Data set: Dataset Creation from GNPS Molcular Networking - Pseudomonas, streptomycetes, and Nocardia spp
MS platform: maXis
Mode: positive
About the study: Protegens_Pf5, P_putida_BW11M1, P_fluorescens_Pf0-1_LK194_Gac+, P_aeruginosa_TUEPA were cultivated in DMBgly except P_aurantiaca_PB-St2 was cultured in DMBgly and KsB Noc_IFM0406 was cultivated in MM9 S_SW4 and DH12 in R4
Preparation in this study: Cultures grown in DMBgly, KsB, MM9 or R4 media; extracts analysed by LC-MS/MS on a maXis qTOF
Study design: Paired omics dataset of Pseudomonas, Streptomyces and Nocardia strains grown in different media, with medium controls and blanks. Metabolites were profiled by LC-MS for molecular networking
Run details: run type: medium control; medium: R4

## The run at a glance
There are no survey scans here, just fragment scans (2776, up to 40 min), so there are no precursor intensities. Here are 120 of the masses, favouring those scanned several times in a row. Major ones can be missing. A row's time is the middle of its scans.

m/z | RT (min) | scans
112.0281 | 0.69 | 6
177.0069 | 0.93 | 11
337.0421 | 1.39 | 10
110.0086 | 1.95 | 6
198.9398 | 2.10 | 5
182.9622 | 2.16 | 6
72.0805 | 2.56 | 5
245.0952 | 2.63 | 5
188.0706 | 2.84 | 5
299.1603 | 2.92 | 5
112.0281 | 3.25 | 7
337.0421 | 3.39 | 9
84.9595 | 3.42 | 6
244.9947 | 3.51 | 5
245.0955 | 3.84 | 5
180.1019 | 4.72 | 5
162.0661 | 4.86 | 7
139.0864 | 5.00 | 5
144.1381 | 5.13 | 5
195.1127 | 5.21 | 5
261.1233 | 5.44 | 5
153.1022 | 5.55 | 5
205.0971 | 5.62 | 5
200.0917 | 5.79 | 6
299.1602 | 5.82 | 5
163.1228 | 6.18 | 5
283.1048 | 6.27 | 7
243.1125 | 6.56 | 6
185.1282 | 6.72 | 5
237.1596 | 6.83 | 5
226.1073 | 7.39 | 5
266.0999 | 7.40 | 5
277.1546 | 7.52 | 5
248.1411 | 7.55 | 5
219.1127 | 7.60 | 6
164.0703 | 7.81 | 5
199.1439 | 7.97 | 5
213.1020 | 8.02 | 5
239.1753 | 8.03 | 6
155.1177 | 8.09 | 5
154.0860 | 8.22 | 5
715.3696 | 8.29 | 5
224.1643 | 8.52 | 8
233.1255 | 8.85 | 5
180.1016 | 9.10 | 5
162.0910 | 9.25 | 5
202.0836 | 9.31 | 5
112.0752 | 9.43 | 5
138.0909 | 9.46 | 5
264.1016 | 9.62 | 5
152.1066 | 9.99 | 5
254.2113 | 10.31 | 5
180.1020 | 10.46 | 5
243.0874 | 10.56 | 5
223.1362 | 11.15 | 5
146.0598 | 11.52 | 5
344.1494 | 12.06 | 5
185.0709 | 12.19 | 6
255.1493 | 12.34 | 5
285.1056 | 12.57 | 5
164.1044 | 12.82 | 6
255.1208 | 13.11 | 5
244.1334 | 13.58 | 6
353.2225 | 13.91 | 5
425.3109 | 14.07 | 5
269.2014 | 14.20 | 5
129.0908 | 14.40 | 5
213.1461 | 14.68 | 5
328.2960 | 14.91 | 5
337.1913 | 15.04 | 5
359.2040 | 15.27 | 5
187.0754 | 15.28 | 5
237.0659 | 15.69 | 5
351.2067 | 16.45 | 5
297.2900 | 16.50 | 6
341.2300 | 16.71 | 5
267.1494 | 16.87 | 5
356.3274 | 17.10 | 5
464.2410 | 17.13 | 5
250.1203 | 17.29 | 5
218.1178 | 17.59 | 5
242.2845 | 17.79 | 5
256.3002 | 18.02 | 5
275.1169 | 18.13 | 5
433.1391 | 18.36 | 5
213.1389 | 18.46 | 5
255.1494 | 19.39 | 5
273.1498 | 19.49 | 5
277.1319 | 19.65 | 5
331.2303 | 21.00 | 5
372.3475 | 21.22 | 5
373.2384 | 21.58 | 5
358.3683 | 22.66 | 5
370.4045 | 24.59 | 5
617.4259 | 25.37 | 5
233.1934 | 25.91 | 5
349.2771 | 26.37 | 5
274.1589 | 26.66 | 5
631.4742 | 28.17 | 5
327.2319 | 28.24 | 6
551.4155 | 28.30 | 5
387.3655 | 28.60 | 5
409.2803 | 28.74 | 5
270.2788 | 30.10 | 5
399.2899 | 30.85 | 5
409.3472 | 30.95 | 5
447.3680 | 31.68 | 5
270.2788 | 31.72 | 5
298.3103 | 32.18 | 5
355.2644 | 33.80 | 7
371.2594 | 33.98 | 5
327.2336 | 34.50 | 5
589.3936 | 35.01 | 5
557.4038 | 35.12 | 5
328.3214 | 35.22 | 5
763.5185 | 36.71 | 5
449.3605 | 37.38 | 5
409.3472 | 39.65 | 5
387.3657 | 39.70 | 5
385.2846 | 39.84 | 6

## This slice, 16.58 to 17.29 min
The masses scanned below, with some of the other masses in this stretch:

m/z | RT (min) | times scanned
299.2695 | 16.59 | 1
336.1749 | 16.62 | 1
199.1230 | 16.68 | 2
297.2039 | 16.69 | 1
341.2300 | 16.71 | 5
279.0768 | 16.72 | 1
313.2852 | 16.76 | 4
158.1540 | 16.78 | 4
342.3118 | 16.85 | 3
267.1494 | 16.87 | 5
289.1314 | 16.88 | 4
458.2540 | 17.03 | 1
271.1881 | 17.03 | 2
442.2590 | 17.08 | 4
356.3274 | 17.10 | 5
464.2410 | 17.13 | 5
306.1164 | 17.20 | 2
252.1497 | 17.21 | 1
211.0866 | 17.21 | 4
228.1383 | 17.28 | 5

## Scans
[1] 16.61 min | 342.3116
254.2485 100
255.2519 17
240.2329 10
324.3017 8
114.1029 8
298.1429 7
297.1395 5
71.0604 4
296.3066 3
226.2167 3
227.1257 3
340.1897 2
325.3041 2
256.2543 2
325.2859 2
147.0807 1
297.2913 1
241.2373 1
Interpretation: Ion C19H40N3O2+, likely [M+H]+ of C19H39N3O2; structure open.
Peak assignments: 324.3017 = C19H38N3O+ (loss of H2O); 254.2485 = C16H32NO+ (loss of C3H8N2O); 240.2329 = C15H30NO+ (loss of C4H10N2O); 114.1029 = C5H12N3+

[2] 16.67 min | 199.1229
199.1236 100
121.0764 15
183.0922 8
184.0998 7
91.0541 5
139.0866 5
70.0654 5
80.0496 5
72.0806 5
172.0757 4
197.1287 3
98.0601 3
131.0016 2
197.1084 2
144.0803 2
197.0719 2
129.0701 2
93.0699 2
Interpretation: Ion C13H15N2+, likely [M+H]+ of C13H14N2; structure open.
Structure candidates for C13H14N2 [M+H]+, most likely first: 3-benzyl-2,5-dimethylpyrazine, Cc1cnc(C)c(Cc2ccccc2)n1, p=7%; 2-benzyl-3,5-dimethylpyrazine, Cc1cnc(Cc2ccccc2)c(C)n1, p=5%; 5-benzyl-2,3-dimethylpyrazine, Cc1ncc(Cc2ccccc2)nc1C, p=4%; none of these, p=84%
Peak assignments: 199.1236 = C13H15N2+ (precursor); 184.0998 = C12H12N2+•; 183.0922 = C12H11N2+ (loss of CH4); 144.0803 = C10H10N+ (loss of C3H5N); 129.0701 = C10H9+ (loss of C3H6N2); 121.0764 = C7H9N2+ (loss of C6H6); 93.0699 = C7H9+ (loss of C6H6N2); 91.0541 = C7H7+ (loss of C6H8N2); 80.0496 = C5H6N+ (loss of C8H9N); 72.0806 = C4H10N+ (loss of C9H5N); 70.0654 = C4H8N+ (loss of C9H7N)

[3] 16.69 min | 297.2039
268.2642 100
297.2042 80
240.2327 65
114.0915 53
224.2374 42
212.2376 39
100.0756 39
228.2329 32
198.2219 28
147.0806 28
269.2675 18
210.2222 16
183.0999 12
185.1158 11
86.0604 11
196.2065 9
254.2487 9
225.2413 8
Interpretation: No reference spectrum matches. No confident formula. Small ions: 86.0604 C4H8NO+.

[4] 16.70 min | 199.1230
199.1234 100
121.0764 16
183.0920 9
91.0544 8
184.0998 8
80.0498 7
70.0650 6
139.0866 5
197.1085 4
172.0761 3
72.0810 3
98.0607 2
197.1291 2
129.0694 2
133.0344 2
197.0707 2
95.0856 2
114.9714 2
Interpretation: Ion C13H15N2+, likely [M+H]+ of C13H14N2; structure open.
Structure candidates for C13H14N2 [M+H]+, most likely first: 3-benzyl-2,5-dimethylpyrazine, Cc1cnc(C)c(Cc2ccccc2)n1, p=7%; 2-benzyl-3,5-dimethylpyrazine, Cc1cnc(Cc2ccccc2)c(C)n1, p=5%; 5-benzyl-2,3-dimethylpyrazine, Cc1ncc(Cc2ccccc2)nc1C, p=4%; none of these, p=84%
Peak assignments: 199.1234 = C13H15N2+ (precursor); 184.0998 = C12H12N2+•; 183.0920 = C12H11N2+ (loss of CH4); 129.0694 = C10H9+ (loss of C3H6N2); 121.0764 = C7H9N2+ (loss of C6H6); 95.0856 = C7H11+ (loss of C6H4N2); 91.0544 = C7H7+ (loss of C6H8N2); 80.0498 = C5H6N+ (loss of C8H9N); 72.0810 = C4H10N+ (loss of C9H5N); 70.0650 = C4H8N+ (loss of C9H7N)

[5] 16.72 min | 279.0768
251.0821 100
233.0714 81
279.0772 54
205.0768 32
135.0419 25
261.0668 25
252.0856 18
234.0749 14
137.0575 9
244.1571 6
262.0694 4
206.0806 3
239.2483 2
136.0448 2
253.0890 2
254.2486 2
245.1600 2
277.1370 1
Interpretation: Ion C16H11N2O3+, likely [M+H]+ of C16H10N2O3; structure open.
Structure candidates for C16H10N2O3 [M+H]+, most likely first: 1-(furan-3-yl)-9H-pyrido[3,4-b]indole-3-carboxylic acid, O=C(O)c1cc2c([nH]c3ccccc32)c(-c2ccoc2)n1, p=16%; Dehydroxymethylflazine, O=C(O)c1cc2c([nH]c3ccccc32)c(-c2ccco2)n1, p=15%; none of these, p=69%
Peak assignments: 279.0772 = C16H11N2O3+ (precursor); 261.0668 = C16H9N2O2+ (loss of H2O); 251.0821 = C15H11N2O2+ (loss of CO); 233.0714 = C15H9N2O+ (loss of CH2O2); 205.0768 = C14H9N2+ (loss of C2H2O3)

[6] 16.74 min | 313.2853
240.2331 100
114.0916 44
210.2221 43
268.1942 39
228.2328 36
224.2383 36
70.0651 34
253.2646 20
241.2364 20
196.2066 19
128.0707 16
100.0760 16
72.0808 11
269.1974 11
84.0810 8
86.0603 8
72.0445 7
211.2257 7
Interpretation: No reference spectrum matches. Candidate ion formulas, none certain: C18H37N2O2+ 0.18. Precursor loses C2H4O2 to 253.2646. Small ions: 86.0603 C4H8NO+, 84.0810 C5H10N+, 72.0808 C4H10N+, 72.0445 C3H6NO+, 70.0651 C4H8N+. Possible markers: 70.0651 (proline immonium).

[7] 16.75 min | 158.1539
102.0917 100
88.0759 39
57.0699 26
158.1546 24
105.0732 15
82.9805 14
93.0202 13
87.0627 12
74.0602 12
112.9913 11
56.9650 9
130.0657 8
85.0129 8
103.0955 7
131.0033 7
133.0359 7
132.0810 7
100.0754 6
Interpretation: Ion C9H20NO+, likely [M+H]+ of C9H19NO; structure open.
Peak assignments: 158.1546 = C9H20NO+ (precursor); 102.0917 = C5H12NO+ (loss of C4H8); 100.0754 = C5H10NO+ (loss of C4H10); 88.0759 = C4H10NO+ (loss of C5H10); 74.0602 = C3H8NO+ (loss of C6H12); 57.0699 = C4H9+ (loss of C5H11NO)

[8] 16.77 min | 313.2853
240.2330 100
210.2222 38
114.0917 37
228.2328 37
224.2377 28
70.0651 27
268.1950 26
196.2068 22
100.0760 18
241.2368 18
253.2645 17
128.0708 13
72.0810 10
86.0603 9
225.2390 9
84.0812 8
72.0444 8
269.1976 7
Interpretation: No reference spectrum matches. Candidate ion formulas, none certain: C18H37N2O2+ 0.18. Precursor loses C2H4O2 to 253.2645. Small ions: 86.0603 C4H8NO+, 84.0812 C5H10N+, 72.0810 C4H10N+, 72.0444 C3H6NO+, 70.0651 C4H8N+. Possible markers: 70.0651 (proline immonium).

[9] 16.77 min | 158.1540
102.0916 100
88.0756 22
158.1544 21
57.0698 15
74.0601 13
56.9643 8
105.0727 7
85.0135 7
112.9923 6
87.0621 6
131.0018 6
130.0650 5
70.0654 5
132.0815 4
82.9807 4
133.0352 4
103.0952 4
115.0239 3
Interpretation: Ion C9H20NO+, likely [M+H]+ of C9H19NO; structure open.
Peak assignments: 158.1544 = C9H20NO+ (precursor); 102.0916 = C5H12NO+ (loss of C4H8); 88.0756 = C4H10NO+ (loss of C5H10); 74.0601 = C3H8NO+ (loss of C6H12); 70.0654 = C4H8N+ (loss of C5H12O); 57.0698 = C4H9+ (loss of C5H11NO)

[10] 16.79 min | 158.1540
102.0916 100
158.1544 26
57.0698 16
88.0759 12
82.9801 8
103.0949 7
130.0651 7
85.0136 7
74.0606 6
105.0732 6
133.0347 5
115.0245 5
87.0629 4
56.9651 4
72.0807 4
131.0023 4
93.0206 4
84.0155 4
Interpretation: Ion C9H20NO+, likely [M+H]+ of C9H19NO; structure open.
Peak assignments: 158.1544 = C9H20NO+ (precursor); 102.0916 = C5H12NO+ (loss of C4H8); 88.0759 = C4H10NO+ (loss of C5H10); 74.0606 = C3H8NO+ (loss of C6H12); 57.0698 = C4H9+ (loss of C5H11NO)

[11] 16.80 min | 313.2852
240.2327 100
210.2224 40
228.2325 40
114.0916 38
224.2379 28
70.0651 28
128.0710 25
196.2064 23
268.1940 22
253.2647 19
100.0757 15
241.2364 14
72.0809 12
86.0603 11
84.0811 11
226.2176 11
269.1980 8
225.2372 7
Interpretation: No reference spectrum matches. Candidate ion formulas, none certain: C18H37N2O2+ 0.31. Precursor loses C2H4O2 to 253.2647. Small ions: 86.0603 C4H8NO+, 84.0811 C5H10N+, 72.0809 C4H10N+, 70.0651 C4H8N+. Possible markers: 70.0651 (proline immonium).

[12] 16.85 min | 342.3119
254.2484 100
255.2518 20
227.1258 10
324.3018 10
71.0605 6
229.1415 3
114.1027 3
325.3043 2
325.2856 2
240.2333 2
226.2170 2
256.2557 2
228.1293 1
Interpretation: Ion C19H40N3O2+, likely [M+H]+ of C19H39N3O2; structure open.
Peak assignments: 324.3018 = C19H38N3O+ (loss of H2O); 254.2484 = C16H32NO+ (loss of C3H8N2O); 71.0605 = C3H7N2+

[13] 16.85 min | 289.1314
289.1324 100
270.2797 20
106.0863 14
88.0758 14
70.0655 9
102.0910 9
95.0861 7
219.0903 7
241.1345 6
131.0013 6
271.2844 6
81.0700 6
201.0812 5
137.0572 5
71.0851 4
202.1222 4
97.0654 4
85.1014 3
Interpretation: Ion C17H18N2NaO+, likely [M+Na]+ of C17H18N2O; structure open. This ion alone may not settle the call.
Peak assignments: 289.1324 = C17H18N2NaO+ (precursor); 241.1345 = C15H17N2O+ (loss of C2HNa); 219.0903 = C13H12N2Na+ (loss of C4H6O); 202.1222 = C13H16NO+ (loss of C4H2NNa); 102.0910 = C5H12NO+ (loss of C12H6NNa); 97.0654 = C6H9O+ (loss of C11H9N2Na); 95.0861 = C7H11+ (loss of C10H7N2NaO); 88.0758 = C4H10NO+; 85.1014 = C6H13+; 81.0700 = C6H9+; 71.0851 = C5H11+; 70.0655 = C4H8N+

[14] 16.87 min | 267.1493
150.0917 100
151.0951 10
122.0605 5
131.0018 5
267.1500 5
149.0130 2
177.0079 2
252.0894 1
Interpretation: Elutes with scan 13, and the two masses fit one molecule, C17H18N2O, as [M+Na]+ there and [M+H]+ here. That would make the ion C17H19N2O+.
Peak assignments: 267.1500 = C17H19N2O+ (precursor); 150.0917 = C9H12NO+ (loss of C8H7N); 122.0605 = C7H8NO+ (loss of C10H11N)

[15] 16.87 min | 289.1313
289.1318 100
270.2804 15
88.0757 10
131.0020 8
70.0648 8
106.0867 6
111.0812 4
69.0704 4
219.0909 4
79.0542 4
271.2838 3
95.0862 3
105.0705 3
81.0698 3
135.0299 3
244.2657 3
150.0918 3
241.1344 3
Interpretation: Ion C17H18N2NaO+, likely [M+Na]+ of C17H18N2O; structure open. This ion alone may not settle the call.
Peak assignments: 289.1318 = C17H18N2NaO+ (precursor); 241.1344 = C15H17N2O+ (loss of C2HNa); 150.0918 = C9H12NO+ (loss of C8H6NNa); 111.0812 = C7H11O+ (loss of C10H7N2Na); 105.0705 = C8H9+ (loss of C9H9N2NaO); 95.0862 = C7H11+ (loss of C10H7N2NaO); 88.0757 = C4H10NO+; 81.0698 = C6H9+; 79.0542 = C6H7+; 70.0648 = C4H8N+; 69.0704 = C5H9+

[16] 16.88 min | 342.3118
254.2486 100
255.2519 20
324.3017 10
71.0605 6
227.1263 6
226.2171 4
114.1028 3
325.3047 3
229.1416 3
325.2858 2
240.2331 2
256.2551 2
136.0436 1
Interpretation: Ion C19H40N3O2+, likely [M+H]+ of C19H39N3O2; structure open.
Peak assignments: 324.3017 = C19H38N3O+ (loss of H2O); 254.2486 = C16H32NO+ (loss of C3H8N2O); 226.2171 = C14H28NO+ (loss of C5H12N2O); 71.0605 = C3H7N2+

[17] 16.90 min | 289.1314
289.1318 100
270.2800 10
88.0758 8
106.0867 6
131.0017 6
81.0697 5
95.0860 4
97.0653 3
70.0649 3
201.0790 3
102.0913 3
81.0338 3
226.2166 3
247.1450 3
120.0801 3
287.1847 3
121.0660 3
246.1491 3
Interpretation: Ion C17H18N2NaO+, likely [M+Na]+ of C17H18N2O; structure open. This ion alone may not settle the call.
Peak assignments: 289.1318 = C17H18N2NaO+ (precursor); 121.0660 = C8H9O+ (loss of C9H9N2Na); 120.0801 = C8H10N+ (loss of C9H8NNaO); 102.0913 = C5H12NO+ (loss of C12H6NNa); 97.0653 = C6H9O+ (loss of C11H9N2Na); 95.0860 = C7H11+ (loss of C10H7N2NaO); 88.0758 = C4H10NO+; 81.0697 = C6H9+; 81.0338 = C5H5O+; 70.0649 = C4H8N+

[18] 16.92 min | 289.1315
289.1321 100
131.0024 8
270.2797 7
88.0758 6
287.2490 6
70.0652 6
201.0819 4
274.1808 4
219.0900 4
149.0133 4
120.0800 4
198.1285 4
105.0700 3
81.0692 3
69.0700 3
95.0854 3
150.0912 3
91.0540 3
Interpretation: Ion formula C17H18N2NaO+; adduct and structure open. This ion alone may not settle the call.

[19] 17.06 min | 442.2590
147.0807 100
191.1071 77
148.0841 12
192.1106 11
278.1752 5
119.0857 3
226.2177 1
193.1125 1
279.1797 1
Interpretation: Ion formula probably C26H36NO5+.
Peak assignments: 278.1752 = C16H24NO3+ (loss of C10H12O2); 191.1071 = C12H15O2+; 147.0807 = C10H11O+

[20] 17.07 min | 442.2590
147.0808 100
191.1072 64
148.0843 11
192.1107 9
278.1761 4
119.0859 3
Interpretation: Ion formula probably C26H36NO5+.
Peak assignments: 278.1761 = C16H24NO3+ (loss of C10H12O2); 191.1072 = C12H15O2+; 147.0808 = C10H11O+

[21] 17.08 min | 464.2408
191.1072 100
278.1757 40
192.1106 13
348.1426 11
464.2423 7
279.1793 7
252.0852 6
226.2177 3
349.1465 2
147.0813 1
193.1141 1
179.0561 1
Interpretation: Ion C26H35NNaO5+, likely [M+Na]+ of C26H35NO5; structure open. This ion alone may not settle the call.
Peak assignments: 464.2423 = C26H35NNaO5+ (precursor); 278.1757 = C16H24NO3+ (loss of C10H11NaO2); 252.0852 = C10H15NNaO5+; 191.1072 = C12H15O2+

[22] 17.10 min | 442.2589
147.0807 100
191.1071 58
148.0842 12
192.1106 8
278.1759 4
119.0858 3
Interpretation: Comes out with scan 21, and the two masses fit one molecule, C26H35NO5, as [M+Na]+ there and [M+H]+ here. So this ion is probably C26H36NO5+.
Peak assignments: 191.1071 = C12H15O2+; 147.0807 = C10H11O+

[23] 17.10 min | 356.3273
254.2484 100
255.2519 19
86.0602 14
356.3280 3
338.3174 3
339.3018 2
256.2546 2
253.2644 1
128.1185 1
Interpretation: Ion C20H42N3O2+, likely [M+H]+ of C20H41N3O2; structure open.
Peak assignments: 356.3280 = C20H42N3O2+ (precursor); 254.2484 = C16H32NO+ (loss of C4H10N2O); 86.0602 = C4H8NO+

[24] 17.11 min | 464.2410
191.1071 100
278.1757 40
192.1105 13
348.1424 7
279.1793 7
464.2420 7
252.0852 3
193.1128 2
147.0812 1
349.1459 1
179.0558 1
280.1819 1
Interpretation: Ion C26H35NNaO5+, likely [M+Na]+ of C26H35NO5; structure open. This ion alone may not settle the call.
Peak assignments: 464.2420 = C26H35NNaO5+ (precursor); 278.1757 = C16H24NO3+ (loss of C10H11NaO2); 191.1071 = C12H15O2+

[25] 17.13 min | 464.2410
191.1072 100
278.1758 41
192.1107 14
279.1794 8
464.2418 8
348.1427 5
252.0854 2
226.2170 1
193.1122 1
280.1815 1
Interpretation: Ion C26H35NNaO5+, likely [M+Na]+ of C26H35NO5; structure open. This ion alone may not settle the call.
Peak assignments: 464.2418 = C26H35NNaO5+ (precursor); 278.1758 = C16H24NO3+ (loss of C10H11NaO2); 191.1072 = C12H15O2+

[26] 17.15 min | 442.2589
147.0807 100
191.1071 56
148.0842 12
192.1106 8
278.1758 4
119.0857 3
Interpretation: Comes out with scan 21, and the two masses fit one molecule, C26H35NO5, as [M+Na]+ there and [M+H]+ here. So this ion is probably C26H36NO5+.
Peak assignments: 191.1071 = C12H15O2+; 147.0807 = C10H11O+

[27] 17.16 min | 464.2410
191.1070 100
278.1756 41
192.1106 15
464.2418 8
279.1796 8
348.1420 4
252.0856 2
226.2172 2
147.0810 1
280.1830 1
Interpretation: Ion C26H35NNaO5+, likely [M+Na]+ of C26H35NO5; structure open. This ion alone may not settle the call.
Peak assignments: 464.2418 = C26H35NNaO5+ (precursor); 278.1756 = C16H24NO3+ (loss of C10H11NaO2); 191.1070 = C12H15O2+

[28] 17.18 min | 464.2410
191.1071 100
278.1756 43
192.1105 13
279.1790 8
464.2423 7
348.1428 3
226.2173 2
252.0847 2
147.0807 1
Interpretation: Ion C26H35NNaO5+, likely [M+Na]+ of C26H35NO5; structure open. This ion alone may not settle the call.
Peak assignments: 464.2423 = C26H35NNaO5+ (precursor); 278.1756 = C16H24NO3+ (loss of C10H11NaO2); 191.1071 = C12H15O2+

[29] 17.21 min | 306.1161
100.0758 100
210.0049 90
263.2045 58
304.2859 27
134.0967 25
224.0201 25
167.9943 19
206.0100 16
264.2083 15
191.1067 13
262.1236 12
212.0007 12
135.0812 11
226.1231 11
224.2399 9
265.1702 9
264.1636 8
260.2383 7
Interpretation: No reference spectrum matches. No confident formula. Small ions: 135.0812 C9H11O+, 134.0967 C9H12N+.

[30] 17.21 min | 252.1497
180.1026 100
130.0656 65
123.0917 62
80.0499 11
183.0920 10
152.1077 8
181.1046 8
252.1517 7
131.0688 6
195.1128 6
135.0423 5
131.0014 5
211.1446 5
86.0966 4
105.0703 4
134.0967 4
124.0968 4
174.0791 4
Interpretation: Ion formula probably C16H18N3+.
Peak assignments: 252.1517 = C16H18N3+ (precursor); 183.0920 = C12H11N2+ (loss of C4H7N); 130.0656 = C9H8N+ (loss of C7H10N2); 123.0917 = C7H11N2+ (loss of C9H7N); 105.0703 = C8H9+ (loss of C8H9N3); 86.0966 = C5H12N+ (loss of C11H6N2); 80.0499 = C5H6N+ (loss of C11H12N2)

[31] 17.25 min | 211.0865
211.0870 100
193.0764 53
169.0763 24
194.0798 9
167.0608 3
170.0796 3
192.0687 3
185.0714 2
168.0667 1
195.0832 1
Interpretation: Ion formula C13H11N2O+; adduct and structure open.
Peak assignments: 211.0870 = C13H11N2O+ (precursor); 193.0764 = C13H9N2+ (loss of H2O); 169.0763 = C11H9N2+ (loss of C2H2O); 167.0608 = C11H7N2+ (loss of C2H4O)

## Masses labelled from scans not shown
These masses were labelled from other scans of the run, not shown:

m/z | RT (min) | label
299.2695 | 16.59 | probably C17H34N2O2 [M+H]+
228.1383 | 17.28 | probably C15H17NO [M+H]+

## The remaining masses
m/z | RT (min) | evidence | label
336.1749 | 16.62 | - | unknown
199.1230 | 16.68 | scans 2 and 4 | probably C13H14N2 [M+H]+
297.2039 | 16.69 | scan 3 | unknown
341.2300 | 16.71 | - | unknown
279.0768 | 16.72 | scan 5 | probably C16H10N2O3 [M+H]+
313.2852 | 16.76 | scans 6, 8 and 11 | unknown
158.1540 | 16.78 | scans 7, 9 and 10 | probably C9H19NO [M+H]+
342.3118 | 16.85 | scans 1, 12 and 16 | probably C19H39N3O2 [M+H]+
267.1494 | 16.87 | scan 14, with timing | probably [M+H]+ of the molecule that gives 289.1314 (C17H18N2O)
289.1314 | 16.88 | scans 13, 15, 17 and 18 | probably C17H18N2O [M+Na]+
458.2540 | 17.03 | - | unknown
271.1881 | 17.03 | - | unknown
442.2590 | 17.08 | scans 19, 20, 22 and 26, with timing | probably [M+H]+ of the molecule that gives 464.2410 (C26H35NO5)
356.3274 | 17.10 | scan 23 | probably C20H41N3O2 [M+H]+
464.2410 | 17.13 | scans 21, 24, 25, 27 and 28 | probably C26H35NO5 [M+Na]+
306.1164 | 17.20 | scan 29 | unknown
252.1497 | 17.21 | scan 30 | tentatively C16H18N3+
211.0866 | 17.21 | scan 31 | C13H11N2O+

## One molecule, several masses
- At 16.88 min, 2 masses probably come from one molecule, C17H18N2O: 289.1314 [M+Na]+ and 267.1494 [M+H]+.
- At 17.13 min, 2 masses probably come from one molecule, C26H35NO5: 464.2410 [M+Na]+ and 442.2590 [M+H]+.